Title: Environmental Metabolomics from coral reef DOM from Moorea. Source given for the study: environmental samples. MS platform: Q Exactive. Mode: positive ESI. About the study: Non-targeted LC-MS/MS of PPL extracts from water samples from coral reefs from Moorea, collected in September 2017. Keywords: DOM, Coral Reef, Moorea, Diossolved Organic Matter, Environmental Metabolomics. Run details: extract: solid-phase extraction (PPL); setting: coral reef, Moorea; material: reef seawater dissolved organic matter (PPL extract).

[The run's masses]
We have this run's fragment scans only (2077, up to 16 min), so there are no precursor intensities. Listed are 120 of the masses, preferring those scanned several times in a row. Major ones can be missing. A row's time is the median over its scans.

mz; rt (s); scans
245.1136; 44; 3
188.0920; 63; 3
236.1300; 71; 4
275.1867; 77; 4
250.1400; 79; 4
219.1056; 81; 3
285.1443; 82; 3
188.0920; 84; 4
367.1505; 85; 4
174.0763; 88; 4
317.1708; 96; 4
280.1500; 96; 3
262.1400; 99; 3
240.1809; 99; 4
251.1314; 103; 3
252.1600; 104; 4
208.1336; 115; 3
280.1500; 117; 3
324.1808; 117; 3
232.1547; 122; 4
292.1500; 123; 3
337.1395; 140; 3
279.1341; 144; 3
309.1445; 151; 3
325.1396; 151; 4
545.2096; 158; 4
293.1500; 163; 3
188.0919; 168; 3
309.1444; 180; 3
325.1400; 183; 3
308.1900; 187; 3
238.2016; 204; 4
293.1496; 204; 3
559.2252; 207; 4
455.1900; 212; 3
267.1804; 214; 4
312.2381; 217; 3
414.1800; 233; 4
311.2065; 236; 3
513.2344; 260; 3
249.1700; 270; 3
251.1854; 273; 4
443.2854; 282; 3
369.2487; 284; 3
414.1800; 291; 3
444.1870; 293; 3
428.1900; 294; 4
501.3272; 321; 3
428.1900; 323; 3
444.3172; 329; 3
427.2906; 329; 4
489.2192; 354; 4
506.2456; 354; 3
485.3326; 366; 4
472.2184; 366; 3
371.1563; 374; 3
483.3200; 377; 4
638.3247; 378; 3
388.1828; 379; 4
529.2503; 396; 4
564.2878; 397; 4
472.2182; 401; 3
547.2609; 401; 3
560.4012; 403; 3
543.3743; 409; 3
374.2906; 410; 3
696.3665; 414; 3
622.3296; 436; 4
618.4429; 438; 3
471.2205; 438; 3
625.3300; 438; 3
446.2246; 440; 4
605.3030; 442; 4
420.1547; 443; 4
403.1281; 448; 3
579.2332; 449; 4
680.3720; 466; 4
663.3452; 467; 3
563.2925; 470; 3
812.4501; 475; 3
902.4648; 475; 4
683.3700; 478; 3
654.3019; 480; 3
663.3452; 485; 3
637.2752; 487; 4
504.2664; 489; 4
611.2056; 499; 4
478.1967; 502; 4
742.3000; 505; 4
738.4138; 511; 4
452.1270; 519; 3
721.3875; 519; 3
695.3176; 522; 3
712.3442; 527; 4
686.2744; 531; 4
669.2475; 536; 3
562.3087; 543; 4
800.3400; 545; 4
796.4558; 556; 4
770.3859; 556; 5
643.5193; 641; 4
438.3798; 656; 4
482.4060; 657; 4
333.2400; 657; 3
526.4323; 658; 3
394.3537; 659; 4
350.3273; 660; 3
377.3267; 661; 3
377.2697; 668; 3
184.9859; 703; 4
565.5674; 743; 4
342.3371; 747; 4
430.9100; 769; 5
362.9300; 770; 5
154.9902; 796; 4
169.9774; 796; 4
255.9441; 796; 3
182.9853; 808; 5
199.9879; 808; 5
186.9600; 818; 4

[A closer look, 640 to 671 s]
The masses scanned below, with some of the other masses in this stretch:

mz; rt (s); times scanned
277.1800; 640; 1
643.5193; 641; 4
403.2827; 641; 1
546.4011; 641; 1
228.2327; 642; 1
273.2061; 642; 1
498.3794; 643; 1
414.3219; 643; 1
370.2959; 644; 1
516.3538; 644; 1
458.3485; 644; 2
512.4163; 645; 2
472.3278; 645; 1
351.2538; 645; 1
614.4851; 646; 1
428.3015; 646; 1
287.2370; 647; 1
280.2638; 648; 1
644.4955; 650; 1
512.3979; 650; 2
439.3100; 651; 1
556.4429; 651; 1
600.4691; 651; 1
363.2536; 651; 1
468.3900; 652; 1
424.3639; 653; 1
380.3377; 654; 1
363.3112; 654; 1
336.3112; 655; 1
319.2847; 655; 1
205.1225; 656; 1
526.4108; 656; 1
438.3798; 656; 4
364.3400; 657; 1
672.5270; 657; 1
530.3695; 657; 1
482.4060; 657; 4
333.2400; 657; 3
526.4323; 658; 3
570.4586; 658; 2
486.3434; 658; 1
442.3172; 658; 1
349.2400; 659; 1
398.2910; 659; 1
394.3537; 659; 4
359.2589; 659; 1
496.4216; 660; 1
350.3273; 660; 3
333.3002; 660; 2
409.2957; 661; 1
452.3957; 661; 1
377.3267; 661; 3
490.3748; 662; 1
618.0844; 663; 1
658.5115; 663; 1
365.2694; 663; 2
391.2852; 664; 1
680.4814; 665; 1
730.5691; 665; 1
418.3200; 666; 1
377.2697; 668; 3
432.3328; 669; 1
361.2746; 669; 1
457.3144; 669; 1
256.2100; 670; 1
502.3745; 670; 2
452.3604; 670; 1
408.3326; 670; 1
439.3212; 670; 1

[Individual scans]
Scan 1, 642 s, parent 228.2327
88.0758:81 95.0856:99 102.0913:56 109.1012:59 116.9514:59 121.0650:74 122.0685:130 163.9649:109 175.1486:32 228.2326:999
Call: Ion formula probably C14H30NO+. A better scan would help confirm this.

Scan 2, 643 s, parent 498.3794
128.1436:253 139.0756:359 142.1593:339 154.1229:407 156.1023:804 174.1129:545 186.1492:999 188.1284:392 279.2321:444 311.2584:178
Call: Composition C28H52NO6+; not identified further.
Peaks: 128.1436: C8H18N+; 139.0756: C8H11O2+; 142.1593: C9H20N+; 154.1229: C9H16NO+; 156.1023: C8H14NO2+; 174.1129: C8H16NO3+; 186.1492: C10H20NO2+; 188.1284: C9H18NO3+; 279.2321: C18H31O2+; 311.2584: C19H35O3+

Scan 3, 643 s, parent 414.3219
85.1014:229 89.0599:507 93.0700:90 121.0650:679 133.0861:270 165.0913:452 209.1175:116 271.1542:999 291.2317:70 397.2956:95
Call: C23H44NO5+; most likely C23H40O5 as [M+NH4]+. No structure assigned.
Peaks: 85.1014: C6H13+; 93.0700: C7H9+; 121.0650: C8H9O+; 165.0913: C10H13O2+; 209.1175: C12H17O3+; 271.1542: C14H23O5+; 397.2956: C23H41O5+ (loss of NH3)

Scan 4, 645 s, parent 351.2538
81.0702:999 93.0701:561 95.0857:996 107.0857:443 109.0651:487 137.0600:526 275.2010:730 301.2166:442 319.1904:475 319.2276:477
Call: Composition C21H35O4+; not identified further.
Peaks: 81.0702: C6H9+; 93.0701: C7H9+; 95.0857: C7H11+; 107.0857: C8H11+; 109.0651: C7H9O+; 137.0600: C8H9O2+; 275.2010: C18H27O2+ (loss of C3H8O2); 301.2166: C20H29O2+; 319.2276: C20H31O3+ (loss of CH4O)

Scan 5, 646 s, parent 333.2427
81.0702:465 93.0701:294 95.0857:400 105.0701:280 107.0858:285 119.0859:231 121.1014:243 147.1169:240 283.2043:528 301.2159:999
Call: Composition C21H33O3+; not identified further.
Peaks: 81.0702: C6H9+; 93.0701: C7H9+; 95.0857: C7H11+; 105.0701: C8H9+; 107.0858: C8H11+; 119.0859: C9H11+; 121.1014: C9H13+; 147.1169: C11H15+; 301.2159: C20H29O2+ (loss of CH4O)

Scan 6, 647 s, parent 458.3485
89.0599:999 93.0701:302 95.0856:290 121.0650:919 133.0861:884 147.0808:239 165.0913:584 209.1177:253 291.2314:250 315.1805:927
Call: Composition C25H48NO6+; not identified further.
Peaks: 93.0701: C7H9+; 95.0856: C7H11+; 121.0650: C8H9O+; 147.0808: C10H11O+; 165.0913: C10H13O2+; 209.1177: C12H17O3+; 315.1805: C16H27O6+

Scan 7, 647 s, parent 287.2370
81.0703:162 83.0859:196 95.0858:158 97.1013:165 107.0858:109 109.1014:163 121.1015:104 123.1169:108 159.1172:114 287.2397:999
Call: Tentative formulas, best first: C20H31O+ 0.93. If C20H31O+: peaks explained: 159.1172 C12H15+, 123.1169 C9H15+, 121.1015 C9H13+, 109.1014 C8H13+, 107.0858 C8H11+, 97.1013 C7H13+, 95.0858 C7H11+, 83.0859 C6H11+, 81.0703 C6H9+. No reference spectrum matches.

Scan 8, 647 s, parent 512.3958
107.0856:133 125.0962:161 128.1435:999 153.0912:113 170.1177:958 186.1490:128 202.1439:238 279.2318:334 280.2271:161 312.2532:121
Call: C29H54NO6+; most likely C29H53NO6 as [M+H]+. No structure assigned.
Peaks: 107.0856: C8H11+; 125.0962: C8H13O+; 128.1435: C8H18N+; 153.0912: C9H13O2+; 170.1177: C9H16NO2+; 186.1490: C10H20NO2+; 202.1439: C10H20NO3+; 279.2318: C18H31O2+; 280.2271: C17H30NO2+; 312.2532: C18H34NO3+

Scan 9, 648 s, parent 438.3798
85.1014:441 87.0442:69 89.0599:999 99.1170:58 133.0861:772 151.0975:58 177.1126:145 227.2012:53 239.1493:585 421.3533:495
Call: C23H52NO6+; most likely C23H48O6 as [M+NH4]+. No structure assigned. Class: Organooxygen compounds.
Peaks: 85.1014: C6H13+; 87.0442: C4H7O2+; 99.1170: C7H15+; 151.0975: C6H15O4+; 227.2012: C14H27O2+; 239.1493: C10H23O6+; 421.3533: C23H49O6+ (loss of NH3)

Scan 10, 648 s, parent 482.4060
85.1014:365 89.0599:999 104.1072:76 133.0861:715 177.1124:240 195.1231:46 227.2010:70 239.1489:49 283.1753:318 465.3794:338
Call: C25H56NO7+; most likely C25H52O7 as [M+NH4]+. No structure assigned. Class: Organooxygen compounds.
Peaks: 85.1014: C6H13+; 195.1231: C8H19O5+; 227.2010: C14H27O2+; 239.1489: C10H23O6+; 283.1753: C12H27O7+; 465.3794: C25H53O7+ (loss of NH3)

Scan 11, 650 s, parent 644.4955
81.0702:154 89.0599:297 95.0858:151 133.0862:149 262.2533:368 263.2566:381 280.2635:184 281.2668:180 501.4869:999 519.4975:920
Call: Ion formula probably C32H70NO11+. A better scan would help confirm this.
Peaks: 81.0702: C6H9+; 89.0599: C4H9O2+; 95.0858: C7H11+; 133.0862: C6H13O3+; 262.2533: C18H32N+; 280.2635: C18H34NO+; 501.4869: C31H65O4+

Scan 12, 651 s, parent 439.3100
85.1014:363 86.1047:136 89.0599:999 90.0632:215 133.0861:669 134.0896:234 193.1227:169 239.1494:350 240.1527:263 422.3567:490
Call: Fragments with one fitting formula: 133.0861 C6H13O3+, 89.0599 C4H9O2+, 85.1014 C6H13+. Often a marker: 133.0861 (polyethylene glycol unit), 89.0599 (polyethylene glycol unit); isomers are possible. No confident formula. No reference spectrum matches.

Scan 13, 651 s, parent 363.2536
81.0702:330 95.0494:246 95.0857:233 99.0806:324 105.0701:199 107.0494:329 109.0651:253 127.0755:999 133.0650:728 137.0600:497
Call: Composition C22H35O4+; not identified further.
Peaks: 81.0702: C6H9+; 95.0494: C6H7O+; 95.0857: C7H11+; 99.0806: C6H11O+; 105.0701: C8H9+; 107.0494: C7H7O+; 109.0651: C7H9O+; 127.0755: C7H11O2+; 133.0650: C9H9O+; 137.0600: C8H9O2+

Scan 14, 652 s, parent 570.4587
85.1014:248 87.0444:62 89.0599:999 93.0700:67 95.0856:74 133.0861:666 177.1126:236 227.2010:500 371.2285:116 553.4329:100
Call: C29H64NO9+; most likely C29H60O9 as [M+NH4]+. No structure assigned.
Peaks: 85.1014: C6H13+; 87.0444: C4H7O2+; 89.0599: C4H9O2+; 93.0700: C7H9+; 95.0856: C7H11+; 133.0861: C6H13O3+; 177.1126: C8H17O4+; 227.2010: C14H27O2+; 371.2285: C16H35O9+; 553.4329: C29H61O9+ (loss of NH3)

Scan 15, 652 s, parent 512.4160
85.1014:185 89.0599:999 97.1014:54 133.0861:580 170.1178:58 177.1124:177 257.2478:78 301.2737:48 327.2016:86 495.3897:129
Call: Composition C26H58NO8+; not identified further. Class: Organooxygen compounds.
Peaks: 85.1014: C6H13+; 89.0599: C4H9O2+; 97.1014: C7H13+; 133.0861: C6H13O3+; 170.1178: C9H16NO2+; 177.1124: C8H17O4+; 257.2478: C16H33O2+; 327.2016: C14H31O8+; 495.3897: C26H55O8+ (loss of NH3)

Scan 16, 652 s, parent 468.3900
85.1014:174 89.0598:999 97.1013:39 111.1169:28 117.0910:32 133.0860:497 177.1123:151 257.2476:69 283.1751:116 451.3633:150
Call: C24H54NO7+; most likely C24H50O7 as [M+NH4]+. No structure assigned. Class: Organooxygen compounds.
Ranked candidates for C24H50O7 [M+NH4]+: Hexaethylene glycol monododecyl ether, CCCCCCCCCCCCOCCOCCOCCOCCOCCOCCO 38%; CCCCCCCCCCC(C)OCCOCCOCCOCCOCCOCCO (in silico) 5%; something else 57%
Peaks: 85.1014: C6H13+; 257.2476: C16H33O2+; 283.1751: C12H27O7+; 451.3633: C24H51O7+ (loss of NH3)

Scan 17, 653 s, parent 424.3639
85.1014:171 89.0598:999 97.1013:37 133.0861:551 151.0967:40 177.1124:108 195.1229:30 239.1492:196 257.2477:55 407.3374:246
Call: [M+NH4]+ of C22H46O6; probably Laureth-5, CCCCCCCCCCCCOCCOCCOCCOCCOCCO or a near isomer. Class: Organooxygen compounds.
Peaks: 85.1014: C6H13+; 151.0967: C6H15O4+; 239.1492: C10H23O6+; 407.3374: C22H47O6+ (loss of NH3)

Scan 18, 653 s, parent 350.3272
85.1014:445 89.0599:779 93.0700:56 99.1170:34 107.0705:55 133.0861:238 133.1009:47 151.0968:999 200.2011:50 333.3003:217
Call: Tentatively 2-[2-(2-tridecoxyethoxy)ethoxy]ethanol, CCCCCCCCCCCCCOCCOCCOCCO or a related isomer (C19H40O4, [M+NH4]+). Class: Organooxygen compounds.
Peaks: 85.1014: C6H13+; 93.0700: C7H9+; 107.0705: C4H11O3+; 133.1009: C10H13+; 151.0968: C6H15O4+; 333.3003: C19H41O4+ (loss of NH3)

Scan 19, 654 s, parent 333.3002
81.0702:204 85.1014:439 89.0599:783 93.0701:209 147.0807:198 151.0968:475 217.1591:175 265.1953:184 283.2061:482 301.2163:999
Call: Comes out with scan 18, and together they fit one molecule, C19H40O4, as [M+NH4]+ there and [M+H]+ here. That would make the ion C19H41O4+.

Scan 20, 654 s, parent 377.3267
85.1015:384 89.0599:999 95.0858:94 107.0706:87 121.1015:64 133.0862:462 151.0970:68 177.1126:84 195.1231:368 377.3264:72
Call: Tentatively 2-[2-[2-(2-tridecoxyethoxy)ethoxy]ethoxy]ethanol, CCCCCCCCCCCCCOCCOCCOCCOCCO or a related isomer (C21H44O5, [M+H]+). Class: Organooxygen compounds.
Peaks: 85.1015: C6H13+; 95.0858: C7H11+; 107.0706: C4H11O3+; 121.1015: C9H13+; 151.0970: C6H15O4+; 195.1231: C8H19O5+; 377.3264: precursor

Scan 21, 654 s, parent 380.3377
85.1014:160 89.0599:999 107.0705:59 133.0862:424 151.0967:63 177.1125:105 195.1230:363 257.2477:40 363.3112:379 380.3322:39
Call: [M+NH4]+ of C20H42O5; probably 3,6,9,12-Tetraoxatetracosan-1-ol, CCCCCCCCCCCCOCCOCCOCCOCCO or a near isomer. Class: Organooxygen compounds.
Peaks: 85.1014: C6H13+; 107.0705: C4H11O3+; 151.0967: C6H15O4+; 195.1230: C8H19O5+; 363.3112: C20H43O5+ (loss of NH3)

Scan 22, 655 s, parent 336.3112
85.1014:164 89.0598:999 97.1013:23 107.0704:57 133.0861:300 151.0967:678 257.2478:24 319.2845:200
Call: [M+NH4]+ of C18H38O4; probably Triethylene Glycol Monododecyl Ether, CCCCCCCCCCCCOCCOCCOCCO or a near isomer. Class: Organooxygen compounds.
Peaks: 85.1014: C6H13+; 107.0704: C4H11O3+; 151.0967: C6H15O4+; 319.2845: C18H39O4+ (loss of NH3)

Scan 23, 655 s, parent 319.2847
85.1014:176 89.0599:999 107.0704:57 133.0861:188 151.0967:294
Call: Comes out with scan 22, and together they fit one molecule, C18H38O4, as [M+NH4]+ there and [M+H]+ here. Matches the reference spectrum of Triethylene Glycol Monododecyl Ether. Formula C18H38O4, ion [M+H]+, structure CCCCCCCCCCCCOCCOCCOCCO. The spectrum does not place double bonds or branches.
Peaks: 85.1014: C6H13+; 107.0704: C4H11O3+; 151.0967: C6H15O4+

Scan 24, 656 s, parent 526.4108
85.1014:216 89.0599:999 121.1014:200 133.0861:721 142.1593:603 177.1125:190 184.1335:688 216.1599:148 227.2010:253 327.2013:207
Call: Ion formula probably C30H56NO6+.
Peaks: 85.1014: C6H13+; 121.1014: C9H13+; 142.1593: C9H20N+; 184.1335: C10H18NO2+; 216.1599: C11H22NO3+; 227.2010: C14H27O2+

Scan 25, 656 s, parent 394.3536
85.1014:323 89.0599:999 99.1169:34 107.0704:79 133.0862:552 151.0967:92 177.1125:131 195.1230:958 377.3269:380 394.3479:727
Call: Elutes with scan 20, and the two masses fit one molecule, C21H44O5, as [M+H]+ there and [M+NH4]+ here. Without that clue: Precursor loses NH3 to 377.3269. Fragments with one fitting formula: 151.0967 C6H15O4+, 133.0862 C6H13O3+, 107.0704 C4H11O3+, 89.0599 C4H9O2+, 85.1014 C6H13+. Often a marker: 133.0862 (polyethylene glycol unit), 89.0599 (polyethylene glycol unit); isomers are possible. No confident formula. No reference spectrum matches.

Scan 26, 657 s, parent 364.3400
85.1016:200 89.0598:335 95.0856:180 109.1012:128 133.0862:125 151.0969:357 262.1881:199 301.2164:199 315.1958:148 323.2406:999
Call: Fragments with one fitting formula: 151.0969 C6H15O4+, 133.0862 C6H13O3+, 109.1012 C8H13+, 95.0856 C7H11+, 89.0598 C4H9O2+, 85.1016 C6H13+. Often a marker: 89.0598 (polyethylene glycol unit); isomers are possible. No confident formula. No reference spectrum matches.

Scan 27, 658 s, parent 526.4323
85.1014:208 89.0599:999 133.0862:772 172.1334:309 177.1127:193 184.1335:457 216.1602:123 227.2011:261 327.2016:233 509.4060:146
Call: Ion formula probably C27H60NO8+. Class: Organooxygen compounds.
Peaks: 85.1014: C6H13+; 172.1334: C9H18NO2+; 184.1335: C10H18NO2+; 216.1602: C11H22NO3+; 227.2011: C14H27O2+; 327.2016: C14H31O8+; 509.4060: C27H57O8+ (loss of NH3)

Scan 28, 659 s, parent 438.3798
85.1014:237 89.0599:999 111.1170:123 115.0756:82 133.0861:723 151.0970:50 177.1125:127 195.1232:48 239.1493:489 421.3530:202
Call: C23H52NO6+; most likely C23H48O6 as [M+NH4]+. No structure assigned. Class: Organooxygen compounds.
Peaks: 85.1014: C6H13+; 111.1170: C8H15+; 115.0756: C6H11O2+; 151.0970: C6H15O4+; 195.1232: C8H19O5+; 239.1493: C10H23O6+; 421.3530: C23H49O6+ (loss of NH3)

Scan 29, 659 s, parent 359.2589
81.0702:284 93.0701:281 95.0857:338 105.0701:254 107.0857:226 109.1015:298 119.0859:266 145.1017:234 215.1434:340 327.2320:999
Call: Composition C23H35O3+; not identified further.
Peaks: 81.0702: C6H9+; 93.0701: C7H9+; 95.0857: C7H11+; 105.0701: C8H9+; 107.0857: C8H11+; 109.1015: C8H13+; 119.0859: C9H11+; 145.1017: C11H13+; 215.1434: C15H19O+; 327.2320: C22H31O2+ (loss of CH4O)

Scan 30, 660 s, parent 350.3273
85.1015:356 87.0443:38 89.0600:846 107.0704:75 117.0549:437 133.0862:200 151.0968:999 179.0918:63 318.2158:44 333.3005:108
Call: C19H44NO4+; most likely C19H40O4 as [M+NH4]+. No structure assigned. Class: Organooxygen compounds.
Ranked candidates for C19H40O4 [M+NH4]+: 2-[2-(2-tridecoxyethoxy)ethoxy]ethanol, CCCCCCCCCCCCCOCCOCCOCCO 48%; something else 52%
Peaks: 85.1015: C6H13+; 107.0704: C4H11O3+; 117.0549: C5H9O3+; 151.0968: C6H15O4+; 333.3005: C19H41O4+ (loss of NH3)

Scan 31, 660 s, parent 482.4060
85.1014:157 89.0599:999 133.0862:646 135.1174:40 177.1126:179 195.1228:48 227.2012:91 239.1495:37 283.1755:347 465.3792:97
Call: C25H56NO7+; most likely C25H52O7 as [M+NH4]+. No structure assigned.
Peaks: 85.1014: C6H13+; 135.1174: C10H15+; 195.1228: C8H19O5+; 227.2012: C14H27O2+; 283.1755: C12H27O7+; 465.3792: C25H53O7+ (loss of NH3)

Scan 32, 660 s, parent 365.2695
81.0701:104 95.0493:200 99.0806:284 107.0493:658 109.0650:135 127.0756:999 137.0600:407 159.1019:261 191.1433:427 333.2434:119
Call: Ion formula probably C22H37O4+.
Peaks: 81.0701: C6H9+; 95.0493: C6H7O+; 99.0806: C6H11O+; 107.0493: C7H7O+; 109.0650: C7H9O+; 127.0756: C7H11O2+; 137.0600: C8H9O2+; 159.1019: C8H15O3+; 191.1433: C13H19O+; 333.2434: C21H33O3+ (loss of CH4O)

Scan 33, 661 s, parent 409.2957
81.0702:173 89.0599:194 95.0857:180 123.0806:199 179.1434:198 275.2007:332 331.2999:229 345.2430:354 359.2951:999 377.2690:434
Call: Composition C24H41O5+; not identified further.
Peaks: 81.0702: C6H9+; 95.0857: C7H11+; 123.0806: C8H11O+; 179.1434: C12H19O+; 275.2007: C18H27O2+; 331.2999: C23H39O+ (loss of CH2O4); 345.2430: C22H33O3+; 377.2690: C23H37O4+ (loss of CH4O)

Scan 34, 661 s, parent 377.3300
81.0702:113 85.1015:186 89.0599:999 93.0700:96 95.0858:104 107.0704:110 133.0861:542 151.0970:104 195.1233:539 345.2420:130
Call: Fragments with one fitting formula: 151.0970 C6H15O4+, 133.0861 C6H13O3+, 107.0704 C4H11O3+, 95.0858 C7H11+, 93.0700 C7H9+, 89.0599 C4H9O2+, 85.1015 C6H13+, 81.0702 C6H9+. Often a marker: 133.0861 (polyethylene glycol unit), 89.0599 (polyethylene glycol unit); isomers are possible. No confident formula. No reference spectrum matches.

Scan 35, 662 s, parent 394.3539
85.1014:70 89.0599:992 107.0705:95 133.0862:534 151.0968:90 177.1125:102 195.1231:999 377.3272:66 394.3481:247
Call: Comes out with scan 20, and together they fit one molecule, C21H44O5, as [M+H]+ there and [M+NH4]+ here. The ion is then C21H48NO5+.
Ranked candidates for C21H44O5 [M+NH4]+: 2-[2-[2-(2-tridecoxyethoxy)ethoxy]ethoxy]ethanol, CCCCCCCCCCCCCOCCOCCOCCOCCO 13%; 2-[2-[2-(2-tridecan-7-yloxyethoxy)ethoxy]ethoxy]ethanol, CCCCCCC(CCCCCC)OCCOCCOCCOCCO 6%; CCCCCCCCCCCC(C)OCCOCCOCCOCCO (in silico) 4%; something else 77%
Peaks: 85.1014: C6H13+; 107.0705: C4H11O3+; 151.0968: C6H15O4+; 195.1231: C8H19O5+; 377.3272: C21H45O5+ (loss of NH3)

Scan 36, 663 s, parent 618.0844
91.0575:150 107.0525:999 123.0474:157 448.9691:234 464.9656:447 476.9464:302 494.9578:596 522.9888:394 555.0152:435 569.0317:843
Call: No confident formula. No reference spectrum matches.

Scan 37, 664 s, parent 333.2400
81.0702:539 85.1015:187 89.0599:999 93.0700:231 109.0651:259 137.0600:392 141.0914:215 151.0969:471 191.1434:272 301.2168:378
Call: Ion formula probably C21H33O3+.
Peaks: 81.0702: C6H9+; 85.1015: C6H13+; 93.0700: C7H9+; 109.0651: C7H9O+; 137.0600: C8H9O2+; 141.0914: C8H13O2+; 191.1434: C13H19O+; 301.2168: C20H29O2+ (loss of CH4O)

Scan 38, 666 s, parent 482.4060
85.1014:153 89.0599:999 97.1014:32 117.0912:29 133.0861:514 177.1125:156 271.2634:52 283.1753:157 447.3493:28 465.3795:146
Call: C25H56NO7+; most likely C25H52O7 as [M+NH4]+. No structure assigned.
Ranked candidates for C25H52O7 [M+NH4]+: CCCCCCCCCCCCCOCCOCCOCCOCCOCCOCCO 27%; CCCCCCCCCCCC(C)OCCOCCOCCOCCOCCOCCO (in silico) 8%; something else 65%
Peaks: 85.1014: C6H13+; 283.1753: C12H27O7+; 465.3795: C25H53O7+ (loss of NH3)

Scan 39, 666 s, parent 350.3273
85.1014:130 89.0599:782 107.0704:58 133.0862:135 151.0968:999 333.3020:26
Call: Tentatively 2-[2-(2-tridecoxyethoxy)ethoxy]ethanol, CCCCCCCCCCCCCOCCOCCOCCO or a related isomer (C19H40O4, [M+NH4]+). Class: Organooxygen compounds.
Peaks: 85.1014: C6H13+; 107.0704: C4H11O3+; 151.0968: C6H15O4+

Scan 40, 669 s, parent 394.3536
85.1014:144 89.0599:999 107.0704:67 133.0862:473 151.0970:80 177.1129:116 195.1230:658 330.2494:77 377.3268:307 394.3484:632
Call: This mass peaks at the same time as that of scan 20, and the two masses fit one molecule, C21H44O5, as [M+H]+ there and [M+NH4]+ here. From this scan alone: Precursor loses NH3 to 377.3268. Fragments with one fitting formula: 151.0970 C6H15O4+, 133.0862 C6H13O3+, 107.0704 C4H11O3+, 89.0599 C4H9O2+, 85.1014 C6H13+. Often a marker: 133.0862 (polyethylene glycol unit), 89.0599 (polyethylene glycol unit); isomers are possible. No confident formula. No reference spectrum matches.

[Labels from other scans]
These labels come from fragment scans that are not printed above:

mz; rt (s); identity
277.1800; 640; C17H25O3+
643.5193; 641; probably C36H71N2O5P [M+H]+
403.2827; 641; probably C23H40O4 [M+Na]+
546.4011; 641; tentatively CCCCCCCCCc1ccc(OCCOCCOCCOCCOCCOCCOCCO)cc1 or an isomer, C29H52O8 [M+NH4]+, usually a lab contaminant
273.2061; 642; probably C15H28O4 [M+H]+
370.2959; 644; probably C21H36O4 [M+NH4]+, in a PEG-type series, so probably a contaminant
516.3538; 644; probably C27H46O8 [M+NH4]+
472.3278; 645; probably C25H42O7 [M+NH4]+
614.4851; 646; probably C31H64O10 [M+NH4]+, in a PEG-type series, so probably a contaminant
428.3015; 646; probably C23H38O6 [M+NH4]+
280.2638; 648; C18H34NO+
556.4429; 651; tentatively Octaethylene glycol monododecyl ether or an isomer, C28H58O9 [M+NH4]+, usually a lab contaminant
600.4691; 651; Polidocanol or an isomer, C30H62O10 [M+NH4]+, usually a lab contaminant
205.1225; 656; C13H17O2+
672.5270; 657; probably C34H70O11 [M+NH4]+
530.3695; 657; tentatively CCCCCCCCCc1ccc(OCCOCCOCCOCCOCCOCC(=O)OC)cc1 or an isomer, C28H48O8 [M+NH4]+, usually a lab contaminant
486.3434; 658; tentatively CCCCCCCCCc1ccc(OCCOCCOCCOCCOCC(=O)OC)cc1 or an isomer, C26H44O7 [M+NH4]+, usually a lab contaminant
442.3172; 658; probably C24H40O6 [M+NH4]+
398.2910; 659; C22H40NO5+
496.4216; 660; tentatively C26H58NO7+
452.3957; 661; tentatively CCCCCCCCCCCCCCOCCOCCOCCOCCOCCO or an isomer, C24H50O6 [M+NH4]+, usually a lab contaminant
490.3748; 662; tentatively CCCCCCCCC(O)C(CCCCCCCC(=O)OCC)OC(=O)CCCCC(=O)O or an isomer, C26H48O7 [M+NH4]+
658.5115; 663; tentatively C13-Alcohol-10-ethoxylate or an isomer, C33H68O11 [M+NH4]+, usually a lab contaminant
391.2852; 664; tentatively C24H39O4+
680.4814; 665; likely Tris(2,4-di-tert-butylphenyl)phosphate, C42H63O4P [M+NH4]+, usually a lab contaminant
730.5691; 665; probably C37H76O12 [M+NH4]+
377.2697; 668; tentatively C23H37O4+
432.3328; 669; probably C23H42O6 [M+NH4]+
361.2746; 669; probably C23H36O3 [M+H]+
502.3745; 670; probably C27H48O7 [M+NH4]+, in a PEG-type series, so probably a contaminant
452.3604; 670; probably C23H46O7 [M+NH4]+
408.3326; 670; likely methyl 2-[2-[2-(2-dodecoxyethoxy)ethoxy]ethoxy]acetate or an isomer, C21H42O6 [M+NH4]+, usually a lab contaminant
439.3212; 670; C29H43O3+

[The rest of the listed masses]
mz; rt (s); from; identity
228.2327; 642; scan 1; tentatively C14H30NO+
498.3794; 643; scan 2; C28H52NO6+
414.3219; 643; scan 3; probably C23H40O5 [M+NH4]+, in a PEG-type series, so probably a contaminant
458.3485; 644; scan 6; C25H48NO6+, in a PEG-type series, so probably a contaminant
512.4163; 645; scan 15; C26H58NO8+, in a PEG-type series, so probably a contaminant
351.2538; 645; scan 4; C21H35O4+
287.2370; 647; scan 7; no label
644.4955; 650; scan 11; tentatively C32H70NO11+, in a PEG-type series, so probably a contaminant
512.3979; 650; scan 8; probably C29H53NO6 [M+H]+
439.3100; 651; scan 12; no label
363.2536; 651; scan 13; C22H35O4+
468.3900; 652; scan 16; probably C24H50O7 [M+NH4]+, in a PEG-type series, so probably a contaminant
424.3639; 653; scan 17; likely Laureth-5 or an isomer, C22H46O6 [M+NH4]+, usually a lab contaminant
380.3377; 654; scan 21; likely 3,6,9,12-Tetraoxatetracosan-1-ol or an isomer, C20H42O5 [M+NH4]+, usually a lab contaminant
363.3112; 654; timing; probably [M+H]+ of the molecule that gives 380.3377 (likely 3,6,9,12-Tetraoxatetracosan-1-ol or an isomer), usually a lab contaminant
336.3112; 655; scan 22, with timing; probably [M+NH4]+ of the molecule that gives 319.2847 (putatively Triethylene Glycol Monododecyl Ether or an isomer), usually a lab contaminant
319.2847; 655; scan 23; putatively Triethylene Glycol Monododecyl Ether or an isomer, C18H38O4 [M+H]+, usually a lab contaminant
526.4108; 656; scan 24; tentatively C30H56NO6+
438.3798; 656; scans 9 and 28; probably C23H48O6 [M+NH4]+, in a PEG-type series, so probably a contaminant
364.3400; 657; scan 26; no label
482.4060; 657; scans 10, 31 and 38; probably C25H52O7 [M+NH4]+, in a PEG-type series, so probably a contaminant
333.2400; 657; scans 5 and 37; C21H33O3+
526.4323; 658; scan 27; tentatively C27H60NO8+, in a PEG-type series, so probably a contaminant
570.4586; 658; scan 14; probably C29H60O9 [M+NH4]+, in a PEG-type series, so probably a contaminant
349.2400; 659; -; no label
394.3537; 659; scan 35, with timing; probably [M+NH4]+ of the molecule that gives 377.3267 (C21H44O5), usually a lab contaminant
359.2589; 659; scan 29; C23H35O3+
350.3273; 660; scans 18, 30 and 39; tentatively 2-[2-(2-tridecoxyethoxy)ethoxy]ethanol or an isomer, C19H40O4 [M+NH4]+, usually a lab contaminant
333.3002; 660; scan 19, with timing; probably [M+H]+ of the molecule that gives 350.3273 (tentatively 2-[2-(2-tridecoxyethoxy)ethoxy]ethanol or an isomer), usually a lab contaminant
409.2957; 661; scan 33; C24H41O5+
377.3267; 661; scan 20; tentatively 2-[2-[2-(2-tridecoxyethoxy)ethoxy]ethoxy]ethanol or an isomer, C21H44O5 [M+H]+, usually a lab contaminant
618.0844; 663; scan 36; no label
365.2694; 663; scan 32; tentatively C22H37O4+
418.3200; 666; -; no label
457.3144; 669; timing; probably [M+Na]+ of the molecule that gives 452.3604 (C23H46O7)
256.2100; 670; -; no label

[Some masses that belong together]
- At 654 s, 2 masses probably come from one molecule, likely 3,6,9,12-Tetraoxatetracosan-1-ol or an isomer (C20H42O5), usually a lab contaminant: 380.3377 [M+NH4]+ and 363.3112 [M+H]+.
- At 655 s, 2 masses probably come from one molecule, putatively Triethylene Glycol Monododecyl Ether or an isomer (C18H38O4), usually a lab contaminant: 319.2847 [M+H]+ and 336.3112 [M+NH4]+.
- At 660 s, 2 masses probably come from one molecule, tentatively 2-[2-(2-tridecoxyethoxy)ethoxy]ethanol or an isomer (C19H40O4), usually a lab contaminant: 350.3273 [M+NH4]+ and 333.3002 [M+H]+.
- At 661 s, 2 masses probably come from one molecule, tentatively 2-[2-[2-(2-tridecoxyethoxy)ethoxy]ethoxy]ethanol or an isomer (C21H44O5), usually a lab contaminant: 377.3267 [M+H]+ and 394.3537 [M+NH4]+.
- At 670 s, 2 masses probably come from one molecule, C23H46O7: 452.3604 [M+NH4]+ and 457.3144 [M+Na]+.